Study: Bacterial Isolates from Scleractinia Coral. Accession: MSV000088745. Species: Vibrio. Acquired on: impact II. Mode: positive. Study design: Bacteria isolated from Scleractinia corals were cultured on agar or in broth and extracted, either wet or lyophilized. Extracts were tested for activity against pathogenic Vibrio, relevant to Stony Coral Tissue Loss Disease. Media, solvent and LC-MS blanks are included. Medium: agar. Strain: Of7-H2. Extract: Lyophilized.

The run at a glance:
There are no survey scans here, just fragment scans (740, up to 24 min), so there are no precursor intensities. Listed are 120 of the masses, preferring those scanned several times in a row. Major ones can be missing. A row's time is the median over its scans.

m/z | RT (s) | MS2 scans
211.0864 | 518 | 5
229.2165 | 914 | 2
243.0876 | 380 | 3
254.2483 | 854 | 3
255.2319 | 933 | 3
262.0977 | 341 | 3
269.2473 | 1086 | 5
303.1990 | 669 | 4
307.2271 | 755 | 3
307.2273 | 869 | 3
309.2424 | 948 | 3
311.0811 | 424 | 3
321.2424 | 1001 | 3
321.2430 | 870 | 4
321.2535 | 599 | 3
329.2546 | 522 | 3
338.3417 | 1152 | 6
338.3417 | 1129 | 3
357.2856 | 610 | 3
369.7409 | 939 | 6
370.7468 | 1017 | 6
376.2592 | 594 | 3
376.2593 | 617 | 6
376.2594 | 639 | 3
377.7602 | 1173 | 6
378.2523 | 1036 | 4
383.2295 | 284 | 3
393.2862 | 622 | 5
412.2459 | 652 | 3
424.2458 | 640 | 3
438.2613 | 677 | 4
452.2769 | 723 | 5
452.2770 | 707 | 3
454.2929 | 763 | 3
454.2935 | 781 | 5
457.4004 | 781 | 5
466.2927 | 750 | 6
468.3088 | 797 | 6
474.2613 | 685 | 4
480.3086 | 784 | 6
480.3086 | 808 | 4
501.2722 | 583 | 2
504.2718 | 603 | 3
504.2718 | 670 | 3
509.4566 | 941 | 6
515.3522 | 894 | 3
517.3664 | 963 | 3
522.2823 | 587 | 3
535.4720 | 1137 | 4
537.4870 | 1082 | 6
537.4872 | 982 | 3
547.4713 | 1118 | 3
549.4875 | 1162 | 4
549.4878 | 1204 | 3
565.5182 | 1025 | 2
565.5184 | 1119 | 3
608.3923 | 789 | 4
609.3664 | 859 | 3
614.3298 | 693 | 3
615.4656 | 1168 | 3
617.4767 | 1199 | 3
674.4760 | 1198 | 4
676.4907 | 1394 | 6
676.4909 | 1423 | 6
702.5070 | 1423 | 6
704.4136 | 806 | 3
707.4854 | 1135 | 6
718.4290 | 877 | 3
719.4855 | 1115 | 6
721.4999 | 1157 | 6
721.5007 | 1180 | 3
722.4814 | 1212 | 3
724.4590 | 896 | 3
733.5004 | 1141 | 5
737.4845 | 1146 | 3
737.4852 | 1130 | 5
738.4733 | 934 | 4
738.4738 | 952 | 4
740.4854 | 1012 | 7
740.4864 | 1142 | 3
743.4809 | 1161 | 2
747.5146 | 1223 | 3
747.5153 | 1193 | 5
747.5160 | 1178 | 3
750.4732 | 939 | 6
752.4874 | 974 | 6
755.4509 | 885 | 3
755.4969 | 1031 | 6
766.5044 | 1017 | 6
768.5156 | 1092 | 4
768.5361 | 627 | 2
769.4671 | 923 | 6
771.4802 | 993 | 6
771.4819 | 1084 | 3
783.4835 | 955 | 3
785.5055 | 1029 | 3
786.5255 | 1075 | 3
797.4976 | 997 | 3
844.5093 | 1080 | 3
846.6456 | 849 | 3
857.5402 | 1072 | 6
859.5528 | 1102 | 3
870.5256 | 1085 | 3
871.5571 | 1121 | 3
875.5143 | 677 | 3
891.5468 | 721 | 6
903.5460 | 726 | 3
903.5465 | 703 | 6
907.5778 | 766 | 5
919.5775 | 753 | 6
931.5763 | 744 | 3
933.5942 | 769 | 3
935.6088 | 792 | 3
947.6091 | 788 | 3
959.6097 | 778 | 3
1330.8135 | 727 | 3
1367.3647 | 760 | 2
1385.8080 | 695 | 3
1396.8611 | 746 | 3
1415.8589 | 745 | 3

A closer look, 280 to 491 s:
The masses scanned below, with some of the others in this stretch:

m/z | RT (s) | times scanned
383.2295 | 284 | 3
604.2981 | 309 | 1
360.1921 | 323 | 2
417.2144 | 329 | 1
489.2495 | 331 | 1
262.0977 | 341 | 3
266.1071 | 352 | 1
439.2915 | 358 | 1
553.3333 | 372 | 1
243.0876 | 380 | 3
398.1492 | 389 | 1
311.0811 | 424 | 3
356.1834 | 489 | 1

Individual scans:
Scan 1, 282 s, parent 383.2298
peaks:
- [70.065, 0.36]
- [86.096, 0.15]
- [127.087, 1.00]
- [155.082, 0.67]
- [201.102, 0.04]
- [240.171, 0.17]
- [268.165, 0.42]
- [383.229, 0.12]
Likely formula C18H30N4O5 ([M+H]+, ion C18H31N4O5+). Confidence 0.98. Likely class: Polypeptides.
Ranked candidates for C18H30N4O5 [M+H]+:
- CCC(C)C(NC(=O)C1CCCN1C(=O)CN)C(=O)N1CCCC1C(=O)O 21%
- CC(C)CC(NC(=O)C1CCCN1C(=O)CN)C(=O)N1CCCC1C(=O)O (in silico) 8%
- none of these 71%
Fragment ions:
- 383.229 C18H31N4O5+ (precursor)
- 268.165 C13H22N3O3+
- 240.171 C12H22N3O2+
- 201.102 C12H13N2O+
- 155.082 C7H11N2O2+
- 127.087 C6H11N2O+
- 86.096 C5H12N+
- 70.065 C4H8N+

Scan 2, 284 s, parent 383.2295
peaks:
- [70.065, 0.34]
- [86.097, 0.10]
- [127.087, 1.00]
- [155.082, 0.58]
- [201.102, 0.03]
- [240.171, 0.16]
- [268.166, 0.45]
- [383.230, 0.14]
Likely formula C18H30N4O5 ([M+H]+, ion C18H31N4O5+). Confidence 0.98. Likely class: Polypeptides.
Ranked candidates for C18H30N4O5 [M+H]+:
- CCC(C)C(NC(=O)C1CCCN1C(=O)CN)C(=O)N1CCCC1C(=O)O 21%
- CC(C)CC(NC(=O)C1CCCN1C(=O)CN)C(=O)N1CCCC1C(=O)O (in silico) 8%
- none of these 71%
Fragment ions:
- 383.230 C18H31N4O5+ (precursor)
- 268.166 C13H22N3O3+
- 240.171 C12H22N3O2+
- 155.082 C7H11N2O2+
- 127.087 C6H11N2O+
- 86.097 C5H12N+
- 70.065 C4H8N+

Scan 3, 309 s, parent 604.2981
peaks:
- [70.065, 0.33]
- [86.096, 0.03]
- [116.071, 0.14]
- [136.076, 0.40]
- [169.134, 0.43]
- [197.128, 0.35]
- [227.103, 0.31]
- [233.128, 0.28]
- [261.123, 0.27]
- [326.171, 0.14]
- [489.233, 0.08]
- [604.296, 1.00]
[M+H]+ of C29H41N5O9; probably beta-casochemotide-1, CC(C)C(NC(=O)C1CCCN1C(=O)C(N)Cc1ccc(O)cc1)C(=O)NC(CCC(=O)O)C(=O)N1CCCC1C(=O)O or a near isomer. Confidence 0.75. Likely class: Polypeptides.
Fragment ions:
- 604.296 C29H42N5O9+ (precursor)
- 489.233 C24H33N4O7+
- 326.171 C15H24N3O5+
- 261.123 C14H17N2O3+
- 233.128 C13H17N2O2+
- 227.103 C10H15N2O4+
- 197.128 C10H17N2O2+
- 169.134 C9H17N2O+
- 136.076 C8H10NO+
- 116.071 C5H10NO2+
- 86.096 C5H12N+
- 70.065 C4H8N+

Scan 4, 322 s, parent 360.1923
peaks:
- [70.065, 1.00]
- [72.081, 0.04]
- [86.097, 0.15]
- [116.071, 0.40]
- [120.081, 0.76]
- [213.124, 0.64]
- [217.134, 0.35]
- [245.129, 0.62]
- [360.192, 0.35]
[M+H]+ of C19H25N3O4; probably Phe-Pro-Pro, NC(Cc1ccccc1)C(=O)N1CCCC1C(=O)N1CCCC1C(=O)O or a near isomer. Confidence 0.74. Likely class: Polypeptides.
Fragment ions:
- 360.192 C19H26N3O4+ (precursor)
- 245.129 C14H17N2O2+
- 217.134 C13H17N2O+
- 213.124 C10H17N2O3+
- 120.081 C8H10N+
- 116.071 C5H10NO2+
- 86.097 C5H12N+
- 72.081 C4H10N+
- 70.065 C4H8N+

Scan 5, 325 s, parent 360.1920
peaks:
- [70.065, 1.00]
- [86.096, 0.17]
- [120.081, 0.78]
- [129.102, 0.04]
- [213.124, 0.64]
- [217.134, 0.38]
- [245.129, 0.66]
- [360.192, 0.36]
[M+H]+ of C19H25N3O4; probably Phe-Pro-Pro, NC(Cc1ccccc1)C(=O)N1CCCC1C(=O)N1CCCC1C(=O)O or a near isomer. Confidence 0.73. Likely class: Polypeptides.
Fragment ions:
- 360.192 C19H26N3O4+ (precursor)
- 245.129 C14H17N2O2+
- 217.134 C13H17N2O+
- 213.124 C10H17N2O3+
- 120.081 C8H10N+
- 86.096 C5H12N+
- 70.065 C4H8N+

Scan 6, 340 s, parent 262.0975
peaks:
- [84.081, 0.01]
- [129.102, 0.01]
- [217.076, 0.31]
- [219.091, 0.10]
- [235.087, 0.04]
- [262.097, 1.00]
[M+H]+ of C16H11N3O; best candidate, uncertain: 10H-indolo[3,2-b]quinoline-11-carboxamide, NC(=O)c1c2ccccc2nc2c1[nH]c1ccccc12. Confidence 0.63.
Ranked candidates for C16H11N3O [M+H]+:
- 10H-indolo[3,2-b]quinoline-11-carboxamide, NC(=O)c1c2ccccc2nc2c1[nH]c1ccccc12 63%
- none of these 37%
Fragment ions:
- 262.097 C16H12N3O+ (precursor)
- 235.087 C15H11N2O+ (loss of HCN)
- 219.091 C15H11N2+ (loss of HNCO)
- 217.076 C15H9N2+ (loss of CH3NO)

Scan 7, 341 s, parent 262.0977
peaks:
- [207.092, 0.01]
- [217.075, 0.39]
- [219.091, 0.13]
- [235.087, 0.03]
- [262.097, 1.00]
[M+H]+ of C16H11N3O; best candidate, uncertain: 10H-indolo[3,2-b]quinoline-11-carboxamide, NC(=O)c1c2ccccc2nc2c1[nH]c1ccccc12. Confidence 0.64.
Ranked candidates for C16H11N3O [M+H]+:
- 10H-indolo[3,2-b]quinoline-11-carboxamide, NC(=O)c1c2ccccc2nc2c1[nH]c1ccccc12 64%
- none of these 36%
Fragment ions:
- 262.097 C16H12N3O+ (precursor)
- 235.087 C15H11N2O+ (loss of HCN)
- 219.091 C15H11N2+ (loss of HNCO)
- 217.075 C15H9N2+ (loss of CH3NO)

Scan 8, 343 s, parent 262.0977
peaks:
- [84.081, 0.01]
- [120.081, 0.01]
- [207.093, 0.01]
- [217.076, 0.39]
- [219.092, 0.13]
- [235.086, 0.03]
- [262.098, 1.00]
[M+H]+ of C16H11N3O; best candidate, uncertain: 10H-indolo[3,2-b]quinoline-11-carboxamide, NC(=O)c1c2ccccc2nc2c1[nH]c1ccccc12. Confidence 0.64.
Ranked candidates for C16H11N3O [M+H]+:
- 10H-indolo[3,2-b]quinoline-11-carboxamide, NC(=O)c1c2ccccc2nc2c1[nH]c1ccccc12 64%
- none of these 36%
Fragment ions:
- 262.098 C16H12N3O+ (precursor)
- 235.086 C15H11N2O+ (loss of HCN)
- 219.092 C15H11N2+ (loss of HNCO)
- 217.076 C15H9N2+ (loss of CH3NO)

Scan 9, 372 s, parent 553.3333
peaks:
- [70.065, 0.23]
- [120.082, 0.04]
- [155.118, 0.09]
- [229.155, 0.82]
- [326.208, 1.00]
[M+H]+ of C26H44N6O7; a weak lead is CCC(C)C(NC(=O)C(N)CC(N)=O)C(=O)N1CCCC1C(=O)N1CCCC1C(=O)NC(CC(C)C)C(=O)O or something close to it. Confidence 0.52. Likely class: Polypeptides. This scan alone may not settle the call.
Ranked candidates for C26H44N6O7 [M+H]+:
- CCC(C)C(NC(=O)C(N)CC(N)=O)C(=O)N1CCCC1C(=O)N1CCCC1C(=O)NC(CC(C)C)C(=O)O 28%
- CCC(C)C(NC(=O)C1CCCN1C(=O)C1CCCN1C(=O)C(NC(=O)C(N)CC(N)=O)C(C)CC)C(=O)O (in silico) 8%
- none of these 64%
Fragment ions:
- 229.155 C11H21N2O3+
- 155.118 C8H15N2O+
- 120.082 C8H10N+
- 70.065 C4H8N+

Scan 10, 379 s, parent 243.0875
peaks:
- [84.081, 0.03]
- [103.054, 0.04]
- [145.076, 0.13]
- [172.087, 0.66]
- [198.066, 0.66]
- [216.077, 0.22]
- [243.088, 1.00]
Putatively lumichrome (C12H10N4O2, [M+H]+): Cc1cc2nc3nc(O)nc(O)c3nc2cc1C No standard was run, so an isomer is possible. Belongs to Pteridines and derivatives.
Fragment ions:
- 243.088 C12H11N4O2+ (precursor)
- 216.077 C11H10N3O2+ (loss of HCN)
- 198.066 C11H8N3O+ (loss of CH3NO)
- 172.087 C10H10N3+ (loss of C2HNO2)
- 145.076 C9H9N2+ (loss of C3H2N2O2)
- 103.054 C8H7+

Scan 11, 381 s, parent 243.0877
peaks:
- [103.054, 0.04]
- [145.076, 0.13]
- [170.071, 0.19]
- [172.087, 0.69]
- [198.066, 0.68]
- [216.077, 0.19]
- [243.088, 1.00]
lumichrome, C12H10N4O2, [M+H]+, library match (level 2). SMILES Cc1cc2nc3nc(O)nc(O)c3nc2cc1C Stereochemistry is not determined. (Organoheterocyclic compounds / Pteridines and derivatives).
Fragment ions:
- 243.088 C12H11N4O2+ (precursor)
- 216.077 C11H10N3O2+ (loss of HCN)
- 198.066 C11H8N3O+ (loss of CH3NO)
- 172.087 C10H10N3+ (loss of C2HNO2)
- 170.071 C10H8N3+ (loss of C2H3NO2)
- 145.076 C9H9N2+ (loss of C3H2N2O2)
- 103.054 C8H7+

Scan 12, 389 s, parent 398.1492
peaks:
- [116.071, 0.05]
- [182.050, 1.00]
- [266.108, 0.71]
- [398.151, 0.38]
Likely formula C16H23N5O5S ([M+H]+, ion C16H24N5O5S+). Confidence 0.84. Likely class: Purine nucleosides.
Ranked candidates for C16H23N5O5S [M+H]+:
- 2-Methylthioribosyl-trans-zeatin, CSc1nc(NCC=C(C)CO)c2ncn(C3OC(CO)C(O)C3O)c2n1 40%
- CSc1nc(NC=CCCCO)c2ncn(C3OC(CO)C(O)C3O)c2n1 13%
- C=C(C)CC(O)Nc1nc(SC)nc2c1ncn2C1OC(CO)C(O)C1O 7%
- CSc1nc(NC(O)C=C(C)C)c2ncn(C3OC(CO)C(O)C3O)c2n1 6%
- none of these 34%
Fragment ions:
- 398.151 C16H24N5O5S+ (precursor)
- 182.050 C6H8N5S+
- 116.071 C5H10NO2+

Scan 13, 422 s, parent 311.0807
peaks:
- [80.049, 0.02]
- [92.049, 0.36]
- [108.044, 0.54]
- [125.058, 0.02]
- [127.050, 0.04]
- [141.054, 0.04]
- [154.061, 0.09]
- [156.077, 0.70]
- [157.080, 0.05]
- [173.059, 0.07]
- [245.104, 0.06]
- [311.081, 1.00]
[M+H]+ of Sulfadimethoxine (C12H14N4O4S); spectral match. COc1cc(NS(=O)(=O)c2ccc(N)cc2)nc(OC)n1 A positional isomer or stereoisomer could give the same spectrum. Compound class: Benzenoids / Benzene and substituted derivatives.
Fragment ions:
- 311.081 C12H15N4O4S+ (precursor)
- 245.104 C12H13N4O2+ (loss of H2O2S)
- 156.077 C6H10N3O2+ from *Nc1cc(OC)nc(OC)n1
- 154.061 C6H8N3O2+ from *Nc1cc(OC)nc(OC)n1
- 141.054 C7H9O3+
- 127.050 C5H7N2O2+
- 108.044 C6H6NO+
- 92.049 C6H6N+ from *c1ccc(N)cc1
- 80.049 C5H6N+

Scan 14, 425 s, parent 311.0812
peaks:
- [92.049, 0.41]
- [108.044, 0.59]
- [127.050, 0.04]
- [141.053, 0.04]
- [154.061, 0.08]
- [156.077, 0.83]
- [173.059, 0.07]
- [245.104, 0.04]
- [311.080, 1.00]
Sulfadimethoxine, C12H14N4O4S, [M+H]+, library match (level 2). SMILES COc1cc(NS(=O)(=O)c2ccc(N)cc2)nc(OC)n1. Compound class: Benzene and substituted derivatives.
Fragment ions:
- 311.080 C12H15N4O4S+ (precursor)
- 156.077 C6H10N3O2+ from *Nc1cc(OC)nc(OC)n1
- 154.061 C6H8N3O2+ from *Nc1cc(OC)nc(OC)n1
- 127.050 C5H7N2O2+
- 108.044 C6H6NO+
- 92.049 C6H6N+ from *c1ccc(N)cc1

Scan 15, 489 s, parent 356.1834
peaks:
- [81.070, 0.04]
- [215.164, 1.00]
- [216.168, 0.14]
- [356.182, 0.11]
Ion formula probably C14H31NO7P+. Confidence 0.78.
Fragment ions:
- 356.182 C14H31NO7P+ (precursor)
- 215.164 C12H23O3+
- 81.070 C6H9+

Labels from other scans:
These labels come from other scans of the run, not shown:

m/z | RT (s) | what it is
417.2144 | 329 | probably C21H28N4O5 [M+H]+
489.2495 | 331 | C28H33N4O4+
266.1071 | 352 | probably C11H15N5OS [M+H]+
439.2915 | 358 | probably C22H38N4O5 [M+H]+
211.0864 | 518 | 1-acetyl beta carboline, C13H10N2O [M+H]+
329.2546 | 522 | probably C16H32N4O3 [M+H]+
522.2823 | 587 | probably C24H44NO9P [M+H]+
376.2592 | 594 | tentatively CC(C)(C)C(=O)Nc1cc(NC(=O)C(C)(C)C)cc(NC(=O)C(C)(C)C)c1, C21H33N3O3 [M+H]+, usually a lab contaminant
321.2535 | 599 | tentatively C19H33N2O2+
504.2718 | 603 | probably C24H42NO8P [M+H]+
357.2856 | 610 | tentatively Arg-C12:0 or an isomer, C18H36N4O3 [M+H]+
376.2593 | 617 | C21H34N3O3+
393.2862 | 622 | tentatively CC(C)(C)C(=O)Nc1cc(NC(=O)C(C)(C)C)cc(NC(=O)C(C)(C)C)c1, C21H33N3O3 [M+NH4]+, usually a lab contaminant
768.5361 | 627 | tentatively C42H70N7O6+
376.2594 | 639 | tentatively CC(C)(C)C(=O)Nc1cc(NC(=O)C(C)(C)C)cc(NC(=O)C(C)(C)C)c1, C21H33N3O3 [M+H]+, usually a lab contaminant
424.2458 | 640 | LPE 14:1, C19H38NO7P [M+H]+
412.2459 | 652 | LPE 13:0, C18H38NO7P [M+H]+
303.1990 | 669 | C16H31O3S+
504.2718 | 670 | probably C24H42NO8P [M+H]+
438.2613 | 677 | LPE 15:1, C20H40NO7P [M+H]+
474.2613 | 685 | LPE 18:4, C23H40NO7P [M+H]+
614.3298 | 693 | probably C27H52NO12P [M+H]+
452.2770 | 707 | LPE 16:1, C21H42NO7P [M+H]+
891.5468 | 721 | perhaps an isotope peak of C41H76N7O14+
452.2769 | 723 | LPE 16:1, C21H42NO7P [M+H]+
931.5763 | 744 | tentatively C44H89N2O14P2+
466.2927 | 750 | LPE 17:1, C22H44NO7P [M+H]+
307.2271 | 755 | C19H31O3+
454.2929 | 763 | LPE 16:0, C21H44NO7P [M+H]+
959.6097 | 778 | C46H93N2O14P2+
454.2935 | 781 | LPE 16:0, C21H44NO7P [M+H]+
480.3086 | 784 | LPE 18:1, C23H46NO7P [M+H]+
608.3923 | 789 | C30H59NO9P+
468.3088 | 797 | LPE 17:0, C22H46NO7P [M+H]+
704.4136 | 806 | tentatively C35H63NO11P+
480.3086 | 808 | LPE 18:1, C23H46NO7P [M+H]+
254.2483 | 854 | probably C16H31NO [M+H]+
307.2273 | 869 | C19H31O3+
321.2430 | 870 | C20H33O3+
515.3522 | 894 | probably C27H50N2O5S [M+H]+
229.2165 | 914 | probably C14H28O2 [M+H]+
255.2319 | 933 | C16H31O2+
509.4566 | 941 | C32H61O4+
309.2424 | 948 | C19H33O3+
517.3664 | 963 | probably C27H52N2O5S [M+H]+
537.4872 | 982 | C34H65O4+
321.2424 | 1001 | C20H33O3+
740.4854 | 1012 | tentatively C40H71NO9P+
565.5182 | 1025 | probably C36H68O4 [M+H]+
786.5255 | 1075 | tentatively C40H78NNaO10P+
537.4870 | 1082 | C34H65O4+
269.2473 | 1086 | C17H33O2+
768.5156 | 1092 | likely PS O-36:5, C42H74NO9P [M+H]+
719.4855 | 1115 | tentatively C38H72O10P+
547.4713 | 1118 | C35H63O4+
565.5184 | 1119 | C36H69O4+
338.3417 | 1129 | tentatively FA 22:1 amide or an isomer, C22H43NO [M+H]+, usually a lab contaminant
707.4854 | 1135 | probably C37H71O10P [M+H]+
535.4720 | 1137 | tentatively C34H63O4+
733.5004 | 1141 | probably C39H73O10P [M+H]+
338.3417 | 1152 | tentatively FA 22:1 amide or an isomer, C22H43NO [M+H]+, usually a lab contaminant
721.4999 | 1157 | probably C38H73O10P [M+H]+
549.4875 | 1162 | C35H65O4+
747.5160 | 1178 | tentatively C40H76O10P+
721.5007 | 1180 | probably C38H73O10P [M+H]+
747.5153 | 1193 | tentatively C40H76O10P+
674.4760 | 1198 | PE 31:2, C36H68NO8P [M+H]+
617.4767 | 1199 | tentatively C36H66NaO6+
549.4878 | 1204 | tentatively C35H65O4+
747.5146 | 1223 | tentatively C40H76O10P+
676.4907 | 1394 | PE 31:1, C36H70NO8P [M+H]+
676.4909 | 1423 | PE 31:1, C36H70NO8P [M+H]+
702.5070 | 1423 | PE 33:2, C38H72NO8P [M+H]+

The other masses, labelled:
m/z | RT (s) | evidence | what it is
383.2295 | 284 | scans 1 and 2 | probably C18H30N4O5 [M+H]+
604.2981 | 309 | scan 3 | likely beta-casochemotide-1 or an isomer, C29H41N5O9 [M+H]+
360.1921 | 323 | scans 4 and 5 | likely Phe-Pro-Pro or an isomer, C19H25N3O4 [M+H]+
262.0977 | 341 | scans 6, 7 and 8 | tentatively 10H-indolo[3,2-b]quinoline-11-carboxamide, C16H11N3O [M+H]+
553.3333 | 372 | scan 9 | tentatively CCC(C)C(NC(=O)C(N)CC(N)=O)C(=O)N1CCCC1C(=O)N1CCCC1C(=O)NC(CC(C)C)C(=O)O or an isomer, C26H44N6O7 [M+H]+
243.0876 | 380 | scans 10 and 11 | putatively lumichrome, C12H10N4O2 [M+H]+
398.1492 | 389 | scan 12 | probably C16H23N5O5S [M+H]+
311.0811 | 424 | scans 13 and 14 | putatively Sulfadimethoxine, C12H14N4O4S [M+H]+, often an added standard
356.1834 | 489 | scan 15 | tentatively C14H31NO7P+
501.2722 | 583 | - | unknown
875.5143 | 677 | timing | probably [2M+H]+ of the molecule that gives 438.2613 (LPE 15:1)
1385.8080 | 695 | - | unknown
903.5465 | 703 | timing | probably [2M+H]+ of the molecule that gives 452.2770 (LPE 16:1)
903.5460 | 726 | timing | probably [2M+H]+ of the molecule that gives 452.2769 (LPE 16:1)
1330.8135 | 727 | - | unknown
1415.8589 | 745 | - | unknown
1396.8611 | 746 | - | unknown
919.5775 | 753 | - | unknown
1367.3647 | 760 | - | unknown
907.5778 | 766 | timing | probably [2M+H]+ of the molecule that gives 454.2929 (LPE 16:0)
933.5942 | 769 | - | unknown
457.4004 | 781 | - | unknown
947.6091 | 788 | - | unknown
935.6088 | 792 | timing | probably [2M+H]+ of the molecule that gives 468.3088 (LPE 17:0)
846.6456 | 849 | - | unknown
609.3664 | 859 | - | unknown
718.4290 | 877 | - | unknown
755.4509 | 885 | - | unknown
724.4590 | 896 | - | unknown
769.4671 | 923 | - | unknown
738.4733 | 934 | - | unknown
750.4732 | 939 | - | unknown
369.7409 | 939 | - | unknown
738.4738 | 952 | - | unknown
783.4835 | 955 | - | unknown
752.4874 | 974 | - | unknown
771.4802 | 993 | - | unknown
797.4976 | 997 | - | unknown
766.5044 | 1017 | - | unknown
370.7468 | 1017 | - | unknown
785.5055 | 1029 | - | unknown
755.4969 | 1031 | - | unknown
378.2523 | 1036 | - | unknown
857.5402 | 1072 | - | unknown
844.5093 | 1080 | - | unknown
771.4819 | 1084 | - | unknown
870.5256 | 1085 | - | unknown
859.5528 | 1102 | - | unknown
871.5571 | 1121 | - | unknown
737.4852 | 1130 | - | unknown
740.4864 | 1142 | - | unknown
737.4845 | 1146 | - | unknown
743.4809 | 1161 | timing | probably [M+Na]+ of the molecule that gives 721.4999 (C38H73O10P)
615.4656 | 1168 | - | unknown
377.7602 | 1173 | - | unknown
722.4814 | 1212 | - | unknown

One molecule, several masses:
- At 677 s, 2 masses probably come from one molecule, LPE 15:1 (C20H40NO7P): 438.2613 [M+H]+ and 875.5143 [2M+H]+.
- At 707 s, 2 masses probably come from one molecule, LPE 16:1 (C21H42NO7P): 452.2770 [M+H]+ and 903.5465 [2M+H]+.
- At 723 s, 2 masses probably come from one molecule, LPE 16:1 (C21H42NO7P): 452.2769 [M+H]+ and 903.5460 [2M+H]+.
- At 763 s, 2 masses probably come from one molecule, LPE 16:0 (C21H44NO7P): 454.2929 [M+H]+ and 907.5778 [2M+H]+.
- At 797 s, 2 masses probably come from one molecule, LPE 17:0 (C22H46NO7P): 468.3088 [M+H]+ and 935.6088 [2M+H]+.
- At 1157 s, 2 masses probably come from one molecule, C38H73O10P: 721.4999 [M+H]+ and 743.4809 [M+Na]+.